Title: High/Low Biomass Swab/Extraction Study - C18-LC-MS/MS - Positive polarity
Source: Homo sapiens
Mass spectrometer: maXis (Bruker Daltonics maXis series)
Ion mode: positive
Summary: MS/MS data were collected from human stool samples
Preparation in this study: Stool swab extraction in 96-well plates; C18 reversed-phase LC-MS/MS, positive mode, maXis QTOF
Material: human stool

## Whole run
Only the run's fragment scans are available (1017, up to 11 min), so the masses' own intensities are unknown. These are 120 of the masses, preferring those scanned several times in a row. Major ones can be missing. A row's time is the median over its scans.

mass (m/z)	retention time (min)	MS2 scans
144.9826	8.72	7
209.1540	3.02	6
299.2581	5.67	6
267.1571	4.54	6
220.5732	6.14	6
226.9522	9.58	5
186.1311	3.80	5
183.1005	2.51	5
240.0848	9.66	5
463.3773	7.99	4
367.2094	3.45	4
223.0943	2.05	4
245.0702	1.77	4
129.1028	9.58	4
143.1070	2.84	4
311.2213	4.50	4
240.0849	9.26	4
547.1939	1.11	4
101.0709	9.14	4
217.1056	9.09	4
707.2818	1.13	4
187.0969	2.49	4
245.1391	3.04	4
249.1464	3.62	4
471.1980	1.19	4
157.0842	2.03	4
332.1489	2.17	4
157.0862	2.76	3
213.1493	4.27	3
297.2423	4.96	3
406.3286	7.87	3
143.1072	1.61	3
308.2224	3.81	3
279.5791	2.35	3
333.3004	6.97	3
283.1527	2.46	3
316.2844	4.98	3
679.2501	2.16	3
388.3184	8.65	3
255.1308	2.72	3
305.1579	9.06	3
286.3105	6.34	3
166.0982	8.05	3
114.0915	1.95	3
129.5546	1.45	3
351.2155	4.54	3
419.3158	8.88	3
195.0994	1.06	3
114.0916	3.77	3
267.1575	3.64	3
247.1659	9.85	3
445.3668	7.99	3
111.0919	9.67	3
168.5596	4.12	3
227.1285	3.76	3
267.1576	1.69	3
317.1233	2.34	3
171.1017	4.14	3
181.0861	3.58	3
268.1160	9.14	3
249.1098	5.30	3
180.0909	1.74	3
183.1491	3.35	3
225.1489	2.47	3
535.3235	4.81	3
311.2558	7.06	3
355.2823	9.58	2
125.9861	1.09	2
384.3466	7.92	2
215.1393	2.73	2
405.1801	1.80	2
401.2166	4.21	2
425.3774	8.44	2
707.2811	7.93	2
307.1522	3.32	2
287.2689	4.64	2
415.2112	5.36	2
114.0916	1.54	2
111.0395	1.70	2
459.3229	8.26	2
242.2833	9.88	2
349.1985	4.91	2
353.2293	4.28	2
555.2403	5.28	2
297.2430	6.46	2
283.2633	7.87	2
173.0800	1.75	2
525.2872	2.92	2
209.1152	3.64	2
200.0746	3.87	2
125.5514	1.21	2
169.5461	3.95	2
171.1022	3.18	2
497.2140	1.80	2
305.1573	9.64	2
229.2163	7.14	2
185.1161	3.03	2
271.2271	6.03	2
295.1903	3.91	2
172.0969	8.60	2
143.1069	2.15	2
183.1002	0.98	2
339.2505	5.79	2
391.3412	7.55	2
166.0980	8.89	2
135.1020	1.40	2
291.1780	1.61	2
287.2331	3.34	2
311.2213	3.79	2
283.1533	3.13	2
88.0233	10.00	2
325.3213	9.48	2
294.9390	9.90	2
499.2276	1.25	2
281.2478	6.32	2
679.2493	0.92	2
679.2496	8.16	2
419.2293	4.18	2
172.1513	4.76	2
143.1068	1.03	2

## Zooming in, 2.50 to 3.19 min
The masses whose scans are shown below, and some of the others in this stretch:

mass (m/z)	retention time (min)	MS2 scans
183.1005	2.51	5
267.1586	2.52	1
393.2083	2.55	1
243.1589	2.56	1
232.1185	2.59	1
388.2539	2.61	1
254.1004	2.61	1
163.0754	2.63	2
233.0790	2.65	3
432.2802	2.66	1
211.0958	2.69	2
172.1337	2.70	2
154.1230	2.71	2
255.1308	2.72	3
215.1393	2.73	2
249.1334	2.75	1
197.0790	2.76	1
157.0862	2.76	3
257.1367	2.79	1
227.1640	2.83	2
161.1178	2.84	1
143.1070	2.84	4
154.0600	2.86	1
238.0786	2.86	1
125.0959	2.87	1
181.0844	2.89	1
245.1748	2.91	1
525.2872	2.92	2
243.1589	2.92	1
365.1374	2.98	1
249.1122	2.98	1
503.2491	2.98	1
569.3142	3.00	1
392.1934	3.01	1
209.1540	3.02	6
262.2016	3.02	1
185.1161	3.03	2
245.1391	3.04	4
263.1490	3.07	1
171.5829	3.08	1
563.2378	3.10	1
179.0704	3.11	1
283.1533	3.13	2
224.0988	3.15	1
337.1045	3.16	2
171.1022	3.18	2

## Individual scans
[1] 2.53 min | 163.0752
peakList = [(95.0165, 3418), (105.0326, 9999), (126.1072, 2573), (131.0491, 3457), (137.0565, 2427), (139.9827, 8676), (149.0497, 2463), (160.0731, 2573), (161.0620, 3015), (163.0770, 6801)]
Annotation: Tentative composition C10H11O2+. May be an in-source fragment. Much of the strong signal is not assigned to this ion.

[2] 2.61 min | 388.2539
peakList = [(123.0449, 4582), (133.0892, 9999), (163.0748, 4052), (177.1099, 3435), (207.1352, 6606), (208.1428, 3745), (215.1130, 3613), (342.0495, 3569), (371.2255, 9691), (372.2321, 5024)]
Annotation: The ion is C16H38NO9+. This scan alone may not settle the call. Much of the strong signal is not assigned to this ion.

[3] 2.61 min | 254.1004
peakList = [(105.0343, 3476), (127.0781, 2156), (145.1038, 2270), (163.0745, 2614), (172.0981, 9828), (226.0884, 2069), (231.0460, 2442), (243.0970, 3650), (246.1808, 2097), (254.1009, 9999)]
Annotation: Tentative composition C10H17NNaO5+. This ion alone may not settle the call.

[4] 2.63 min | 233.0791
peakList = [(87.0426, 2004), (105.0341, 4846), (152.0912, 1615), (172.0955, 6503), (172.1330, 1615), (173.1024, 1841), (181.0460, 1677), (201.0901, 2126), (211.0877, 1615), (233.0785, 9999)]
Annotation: Tentative composition C11H14NaO4+. This ion alone may not settle the call. Much of the strong signal is not assigned to this ion.

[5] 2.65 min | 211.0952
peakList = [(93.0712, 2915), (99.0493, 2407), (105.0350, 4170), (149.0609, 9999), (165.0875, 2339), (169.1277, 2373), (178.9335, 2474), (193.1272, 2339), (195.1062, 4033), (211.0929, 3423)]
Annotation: Tentative composition C11H15O4+. This scan alone may not settle the call. Much of the strong signal is not assigned to this ion.

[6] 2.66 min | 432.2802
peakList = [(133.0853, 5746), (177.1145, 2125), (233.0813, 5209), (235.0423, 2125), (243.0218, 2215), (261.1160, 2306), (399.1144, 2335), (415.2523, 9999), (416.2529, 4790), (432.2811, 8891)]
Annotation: The ion is C18H42NO10+. This scan alone may not settle the call.

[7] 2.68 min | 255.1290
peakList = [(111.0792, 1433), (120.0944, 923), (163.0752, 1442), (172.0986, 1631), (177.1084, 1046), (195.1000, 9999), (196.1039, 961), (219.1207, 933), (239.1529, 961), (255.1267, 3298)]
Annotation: Unassigned.

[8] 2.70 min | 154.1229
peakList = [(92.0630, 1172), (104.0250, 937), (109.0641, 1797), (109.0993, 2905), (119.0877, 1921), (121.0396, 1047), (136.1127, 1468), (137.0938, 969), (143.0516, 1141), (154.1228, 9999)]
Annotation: The ion is C9H16NO+. May be an in-source fragment.

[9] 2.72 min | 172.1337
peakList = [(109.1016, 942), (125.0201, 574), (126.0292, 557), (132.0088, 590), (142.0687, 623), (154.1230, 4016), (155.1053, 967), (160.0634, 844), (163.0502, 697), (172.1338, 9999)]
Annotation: The ion is C9H18NO2+. May be an in-source fragment.

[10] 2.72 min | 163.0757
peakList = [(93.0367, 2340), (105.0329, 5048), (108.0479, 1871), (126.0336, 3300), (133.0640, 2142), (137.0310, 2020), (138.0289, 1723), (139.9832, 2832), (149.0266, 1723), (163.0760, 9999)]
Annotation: Tentative composition C10H11O2+. Much of the strong signal is not assigned to this ion.

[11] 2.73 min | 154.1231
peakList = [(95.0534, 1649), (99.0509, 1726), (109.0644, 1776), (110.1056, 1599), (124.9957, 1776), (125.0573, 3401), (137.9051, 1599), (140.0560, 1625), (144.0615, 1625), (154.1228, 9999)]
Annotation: Tentative composition C9H16NO+. May be an in-source fragment. Much of the strong signal is not assigned to this ion.

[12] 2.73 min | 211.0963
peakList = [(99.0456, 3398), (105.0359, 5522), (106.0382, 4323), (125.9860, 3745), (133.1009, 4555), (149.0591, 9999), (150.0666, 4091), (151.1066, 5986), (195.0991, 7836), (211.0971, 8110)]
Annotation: Tentative composition C11H15O4+. Much of the strong signal is not assigned to this ion.

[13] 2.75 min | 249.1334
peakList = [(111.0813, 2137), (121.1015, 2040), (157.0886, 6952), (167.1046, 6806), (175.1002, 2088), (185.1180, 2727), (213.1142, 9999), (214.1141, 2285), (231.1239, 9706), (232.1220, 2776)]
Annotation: Tentative composition C11H21O6+. This scan alone may not settle the call. Much of the strong signal is not assigned to this ion.

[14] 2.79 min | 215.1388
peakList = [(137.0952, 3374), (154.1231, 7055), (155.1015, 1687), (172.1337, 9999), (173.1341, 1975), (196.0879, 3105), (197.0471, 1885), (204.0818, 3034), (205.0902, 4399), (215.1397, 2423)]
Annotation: Tentative composition C10H19N2O3+.

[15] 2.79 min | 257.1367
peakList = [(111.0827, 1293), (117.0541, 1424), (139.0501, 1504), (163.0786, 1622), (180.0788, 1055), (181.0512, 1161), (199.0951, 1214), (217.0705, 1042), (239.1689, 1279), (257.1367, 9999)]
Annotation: Tentative composition C13H21O5+. This ion alone may not settle the call.

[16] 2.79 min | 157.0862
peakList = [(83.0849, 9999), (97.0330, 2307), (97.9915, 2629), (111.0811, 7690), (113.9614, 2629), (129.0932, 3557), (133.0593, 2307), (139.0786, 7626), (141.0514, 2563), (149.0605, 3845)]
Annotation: The ion is C8H13O3+. Much of the strong signal is not assigned to this ion.

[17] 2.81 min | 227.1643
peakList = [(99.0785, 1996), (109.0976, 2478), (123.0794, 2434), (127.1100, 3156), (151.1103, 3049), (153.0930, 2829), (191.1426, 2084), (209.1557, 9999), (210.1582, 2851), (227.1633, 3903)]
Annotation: The ion is C13H23O3+. Much of the strong signal is not assigned to this ion.

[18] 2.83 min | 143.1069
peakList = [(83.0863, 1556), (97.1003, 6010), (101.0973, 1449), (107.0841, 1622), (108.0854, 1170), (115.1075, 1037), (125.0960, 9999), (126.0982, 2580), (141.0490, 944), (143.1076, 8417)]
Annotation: The ion is C8H15O2+. This scan alone may not settle the call.
Fragment ions: 83.0863: C6H11+ (C2H4O2 lost) | 97.1003: C7H13+ (CH2O2 lost) | 101.0973: C6H13O+ (C2H2O lost) | 107.0841: C8H11+ (2 H2O lost) | 125.0960: C8H13O+ (H2O lost) | 143.1076: C8H15O2+ precursor
Ranked candidates for C8H14O2 [M+H]+: 0.11 6,7-dimethyloxepan-2-one, CC1CCCC(=O)OC1C | 0.10 CCCC1CCCC(=O)O1 | 0.09 4,6-dimethyloxepan-2-one, CC1COC(=O)CC(C)C1 | 0.05 gamma-Octanolactone, CCCCC1CCC(=O)O1 | 0.65 none of these

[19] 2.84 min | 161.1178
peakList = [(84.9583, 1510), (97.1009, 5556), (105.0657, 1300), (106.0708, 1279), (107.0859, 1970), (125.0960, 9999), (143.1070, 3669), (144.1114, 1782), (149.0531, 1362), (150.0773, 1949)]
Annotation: Likely formula C8H16O3 ([M+H]+, ion C8H17O3+).
Fragment ions: 97.1009: C7H13+ (CH2O2 + H2O lost) | 107.0859: C8H11+ (3 H2O lost) | 125.0960: C8H13O+ (2 H2O lost) | 143.1070: C8H15O2+ (H2O lost)
Ranked candidates for C8H16O3 [M+H]+: 0.11 3-Hydroxyoctanoic acid, CCCCCC(O)CC(=O)O | 0.04 4-ethyl-3-hydroxyhexanoic acid, CCC(CC)C(O)CC(=O)O | 0.85 none of these

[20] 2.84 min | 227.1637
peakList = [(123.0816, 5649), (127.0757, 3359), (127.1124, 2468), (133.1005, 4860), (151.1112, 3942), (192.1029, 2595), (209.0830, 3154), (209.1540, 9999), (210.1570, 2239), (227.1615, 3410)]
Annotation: Tentative composition C13H23O3+. Much of the strong signal is not assigned to this ion.

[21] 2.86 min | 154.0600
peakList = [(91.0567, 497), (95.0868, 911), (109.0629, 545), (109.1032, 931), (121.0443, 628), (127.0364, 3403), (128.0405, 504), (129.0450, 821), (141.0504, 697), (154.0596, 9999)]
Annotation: Tentative formulas, best first: C6H8N3O2+ 0.50.

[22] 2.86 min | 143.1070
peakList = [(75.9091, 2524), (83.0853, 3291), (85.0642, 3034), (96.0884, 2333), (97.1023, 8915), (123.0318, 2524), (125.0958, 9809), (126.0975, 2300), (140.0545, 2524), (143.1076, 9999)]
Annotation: Comes out with scan 19, and together they fit one molecule, C8H16O3, as [M+H]+ there and [M+H-H2O]+ here. That would make the ion C8H15O2+.

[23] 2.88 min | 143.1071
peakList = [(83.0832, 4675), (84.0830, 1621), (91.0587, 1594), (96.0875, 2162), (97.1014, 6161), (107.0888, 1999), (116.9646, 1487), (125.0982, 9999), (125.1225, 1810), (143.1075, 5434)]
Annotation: Appears at about the same time as scan 19, and the two masses fit one molecule, C8H16O3, as [M+H]+ there and [M+H-H2O]+ here. So this ion is probably C8H15O2+.

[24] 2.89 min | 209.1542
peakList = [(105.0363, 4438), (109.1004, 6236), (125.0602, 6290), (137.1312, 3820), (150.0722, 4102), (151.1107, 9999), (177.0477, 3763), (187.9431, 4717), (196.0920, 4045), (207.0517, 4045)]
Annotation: The ion is C13H21O2+. Much of the strong signal is not assigned to this ion.

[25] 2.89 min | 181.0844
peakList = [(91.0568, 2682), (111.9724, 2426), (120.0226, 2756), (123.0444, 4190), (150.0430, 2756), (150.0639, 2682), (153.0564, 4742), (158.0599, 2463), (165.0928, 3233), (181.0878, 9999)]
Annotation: Tentative composition C10H13O3+. This ion alone may not settle the call.

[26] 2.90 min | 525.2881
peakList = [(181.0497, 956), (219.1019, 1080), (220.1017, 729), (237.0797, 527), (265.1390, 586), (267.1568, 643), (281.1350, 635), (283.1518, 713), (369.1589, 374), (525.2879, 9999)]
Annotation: The ion is C22H46NaO12+. This ion alone may not settle the call.

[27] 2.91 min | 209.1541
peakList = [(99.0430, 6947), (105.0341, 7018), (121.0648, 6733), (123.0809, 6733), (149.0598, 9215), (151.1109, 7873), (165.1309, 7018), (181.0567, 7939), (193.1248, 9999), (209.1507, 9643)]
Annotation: Tentative composition C13H21O2+. Much of the strong signal is not assigned to this ion.

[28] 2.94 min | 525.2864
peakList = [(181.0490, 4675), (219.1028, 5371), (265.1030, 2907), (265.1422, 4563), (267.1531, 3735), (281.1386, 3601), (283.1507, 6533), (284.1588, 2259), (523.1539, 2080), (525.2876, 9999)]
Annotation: Tentatively undecaethylene glycol, OCCOCCOCCOCCOCCOCCOCCOCCOCCOCCOCCO (C22H46O12, [M+Na]+). This ion alone may not settle the call.
Fragment ions: 219.1028: C13H15O3+ | 525.2876: C22H46NaO12+ precursor

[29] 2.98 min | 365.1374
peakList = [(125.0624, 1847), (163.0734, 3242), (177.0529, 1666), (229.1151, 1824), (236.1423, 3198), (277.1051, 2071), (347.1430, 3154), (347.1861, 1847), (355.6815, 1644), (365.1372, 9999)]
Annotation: Tentative composition C20H22NaO5+. This ion alone may not settle the call. Much of the strong signal is not assigned to this ion.

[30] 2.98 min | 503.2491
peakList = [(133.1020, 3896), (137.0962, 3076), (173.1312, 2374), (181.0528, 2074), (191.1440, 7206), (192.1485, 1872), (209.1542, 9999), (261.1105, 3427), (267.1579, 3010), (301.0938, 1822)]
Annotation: Likely formula C24H38O11 ([M+H]+, ion C24H39O11+).
Fragment ions: 133.1020: C10H13+ | 137.0962: C9H13O+ | 173.1312: C13H17+ | 191.1440: C13H19O+ | 209.1542: C13H21O2+ | 261.1105: C15H17O4+ | 267.1579: C15H23O4+ | 301.0938: C13H17O8+
Ranked candidates for C24H38O11 [M+H]+: 0.13 CC1=CC(=O)CC(C)(C)C1C=CC(C)OC1OC(CO)C(O)C(O)C1OC1OCC(O)(CO)C1O | 0.09 Eriojaposide A, CC1=CC(=O)CC(C)(C)C1C=CC(C)OC1OC(COC2OCC(O)C(O)C2O)C(O)C(O)C1O | 0.05 3-Oxo-alpha-ionol 9-[apiosyl-(1->6)-glucoside], CC1=CC(=O)CC(C)(C)C1C=CC(C)OC1OC(COC2OCC(O)(CO)C2O)C(O)C(O)C1O | 0.03 CC1=CC(=O)CC(C)(C)C1C=CC(C)OC1OC(COC2OC(CO)C(O)C2O)C(O)C(O)C1O | 0.70 none of these

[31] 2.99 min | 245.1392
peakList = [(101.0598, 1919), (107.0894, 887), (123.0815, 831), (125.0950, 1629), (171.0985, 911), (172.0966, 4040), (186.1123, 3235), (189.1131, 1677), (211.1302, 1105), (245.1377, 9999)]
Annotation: Tentative composition C12H21O5+. This scan alone may not settle the call.

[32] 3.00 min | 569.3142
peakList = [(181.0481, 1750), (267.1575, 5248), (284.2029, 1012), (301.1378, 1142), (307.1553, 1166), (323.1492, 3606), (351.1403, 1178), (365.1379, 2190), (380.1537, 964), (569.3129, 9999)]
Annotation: Tentative composition C24H50NaO13+. This ion alone may not settle the call.

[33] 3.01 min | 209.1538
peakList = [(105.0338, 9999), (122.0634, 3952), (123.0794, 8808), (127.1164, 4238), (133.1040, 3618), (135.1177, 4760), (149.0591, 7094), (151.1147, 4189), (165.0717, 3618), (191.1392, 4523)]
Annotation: Fragments with one fitting formula: 135.1177 C10H15+.

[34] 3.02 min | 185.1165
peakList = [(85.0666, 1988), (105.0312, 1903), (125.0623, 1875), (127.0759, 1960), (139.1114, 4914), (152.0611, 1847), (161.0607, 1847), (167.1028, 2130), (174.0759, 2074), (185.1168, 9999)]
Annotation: Tentative composition C10H17O3+. Much of the strong signal is not assigned to this ion.

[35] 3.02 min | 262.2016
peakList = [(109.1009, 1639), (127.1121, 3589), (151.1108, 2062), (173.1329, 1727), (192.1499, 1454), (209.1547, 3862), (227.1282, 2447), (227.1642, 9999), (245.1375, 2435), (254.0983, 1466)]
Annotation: Tentative composition C13H28NO4+. This scan alone may not settle the call.
Fragment ions: 109.1009: C8H13+ | 127.1121: C8H15O+ | 151.1108: C10H15O+ | 173.1329: C13H17+ | 209.1547: C13H21O2+ (2 H2O + NH3 lost) | 227.1642: C13H23O3+ (H2O + NH3 lost)

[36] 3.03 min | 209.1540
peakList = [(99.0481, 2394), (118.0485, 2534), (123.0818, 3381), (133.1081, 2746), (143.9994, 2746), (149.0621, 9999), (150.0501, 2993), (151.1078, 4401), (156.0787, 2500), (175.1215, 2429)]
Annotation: Fragments with one fitting formula: 123.0818 C8H11O+.

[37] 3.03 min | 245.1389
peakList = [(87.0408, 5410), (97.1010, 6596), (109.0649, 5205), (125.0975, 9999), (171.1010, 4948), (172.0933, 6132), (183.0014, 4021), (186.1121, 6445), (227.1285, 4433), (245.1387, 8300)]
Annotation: The ion is C12H21O5+. This scan alone may not settle the call. Much of the strong signal is not assigned to this ion.

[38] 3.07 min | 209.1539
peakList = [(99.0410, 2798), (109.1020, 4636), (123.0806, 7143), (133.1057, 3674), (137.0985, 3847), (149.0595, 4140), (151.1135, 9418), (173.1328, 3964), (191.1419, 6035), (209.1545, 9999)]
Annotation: The ion is C13H21O2+. Much of the strong signal is not assigned to this ion.

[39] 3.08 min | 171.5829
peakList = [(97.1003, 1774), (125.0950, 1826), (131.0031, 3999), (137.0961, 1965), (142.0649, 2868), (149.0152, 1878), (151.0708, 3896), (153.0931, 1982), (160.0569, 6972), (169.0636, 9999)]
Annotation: Unknown.

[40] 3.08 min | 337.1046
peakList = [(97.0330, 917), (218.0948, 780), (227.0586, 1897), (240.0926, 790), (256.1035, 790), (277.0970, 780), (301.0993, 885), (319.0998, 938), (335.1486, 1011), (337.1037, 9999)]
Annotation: Tentative composition C18H18NaO5+. This ion alone may not settle the call.

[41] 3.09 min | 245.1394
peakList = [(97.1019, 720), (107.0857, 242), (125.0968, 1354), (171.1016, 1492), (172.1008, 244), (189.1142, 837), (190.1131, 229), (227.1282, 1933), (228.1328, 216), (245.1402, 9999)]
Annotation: The ion is C12H21O5+.
Fragment ions: 97.1019: C7H13+ | 107.0857: C8H11+ | 125.0968: C8H13O+ | 171.1016: C9H15O3+ (C3H6O2 lost) | 227.1282: C12H19O4+ (H2O lost) | 245.1402: C12H21O5+ precursor

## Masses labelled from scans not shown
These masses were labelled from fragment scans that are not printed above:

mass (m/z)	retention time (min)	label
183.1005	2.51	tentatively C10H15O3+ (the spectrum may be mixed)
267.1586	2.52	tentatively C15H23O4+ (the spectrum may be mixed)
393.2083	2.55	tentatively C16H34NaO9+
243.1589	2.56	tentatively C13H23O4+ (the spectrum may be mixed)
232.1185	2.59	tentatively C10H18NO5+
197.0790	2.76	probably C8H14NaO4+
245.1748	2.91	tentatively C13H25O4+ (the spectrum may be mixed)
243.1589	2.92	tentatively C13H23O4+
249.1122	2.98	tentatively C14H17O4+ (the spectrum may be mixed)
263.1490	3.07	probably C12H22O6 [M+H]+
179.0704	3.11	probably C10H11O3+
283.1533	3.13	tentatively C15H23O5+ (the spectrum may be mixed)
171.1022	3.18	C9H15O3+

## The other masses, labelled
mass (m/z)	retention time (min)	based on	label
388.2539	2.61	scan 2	probably C16H38NO9+ (the spectrum may be mixed)
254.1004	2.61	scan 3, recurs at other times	tentatively C10H17NNaO5+ (perhaps background, or a peak's tail)
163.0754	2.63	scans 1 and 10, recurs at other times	tentatively C10H11O2+ (the spectrum may be mixed) (perhaps background, or a peak's tail)
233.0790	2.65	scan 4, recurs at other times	tentatively C11H14NaO4+ (the spectrum may be mixed) (perhaps background, or a peak's tail)
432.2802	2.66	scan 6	probably C18H42NO10+
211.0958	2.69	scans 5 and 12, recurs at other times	tentatively C11H15O4+ (the spectrum may be mixed) (perhaps background, or a peak's tail)
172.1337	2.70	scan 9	probably C9H18NO2+
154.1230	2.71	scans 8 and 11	probably C9H16NO+
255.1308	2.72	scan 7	no label
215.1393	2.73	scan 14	tentatively C10H19N2O3+
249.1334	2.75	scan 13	tentatively C11H21O6+ (the spectrum may be mixed)
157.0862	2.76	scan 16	probably C8H13O3+ (the spectrum may be mixed)
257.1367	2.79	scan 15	tentatively C13H21O5+
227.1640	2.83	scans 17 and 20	probably C13H23O3+ (the spectrum may be mixed)
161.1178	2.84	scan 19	probably C8H16O3 [M+H]+
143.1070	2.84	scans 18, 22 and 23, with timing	probably [M+H-H2O]+ of the molecule that gives 161.1178 (C8H16O3)
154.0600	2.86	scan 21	no label
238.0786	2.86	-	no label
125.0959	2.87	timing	probably [M+H-2H2O]+ of the molecule that gives 161.1178 (C8H16O3)
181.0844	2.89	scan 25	tentatively C10H13O3+
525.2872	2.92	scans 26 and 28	tentatively undecaethylene glycol, C22H46O12 [M+Na]+, usually a lab contaminant
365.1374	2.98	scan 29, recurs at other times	tentatively C20H22NaO5+ (the spectrum may be mixed) (perhaps background, or a peak's tail)
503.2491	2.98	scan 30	probably C24H38O11 [M+H]+
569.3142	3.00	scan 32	tentatively C24H50NaO13+
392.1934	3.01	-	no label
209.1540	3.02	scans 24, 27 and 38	probably C13H21O2+ (the spectrum may be mixed)
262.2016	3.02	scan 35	tentatively C13H28NO4+
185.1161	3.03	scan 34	tentatively C10H17O3+ (the spectrum may be mixed)
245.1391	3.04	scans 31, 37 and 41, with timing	probably [M+H-H2O]+ of the molecule that gives 263.1490 (C12H22O6)
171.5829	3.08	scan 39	no label
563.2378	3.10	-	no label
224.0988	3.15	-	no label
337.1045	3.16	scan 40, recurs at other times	tentatively C18H18NaO5+ (perhaps background, or a peak's tail)

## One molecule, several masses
- At 2.84 min, 3 masses probably come from one molecule, C8H16O3: 161.1178 [M+H]+, 143.1070 [M+H-H2O]+ and 125.0959 [M+H-2H2O]+.
- At 3.07 min, 2 masses probably come from one molecule, C12H22O6: 263.1490 [M+H]+ and 245.1391 [M+H-H2O]+.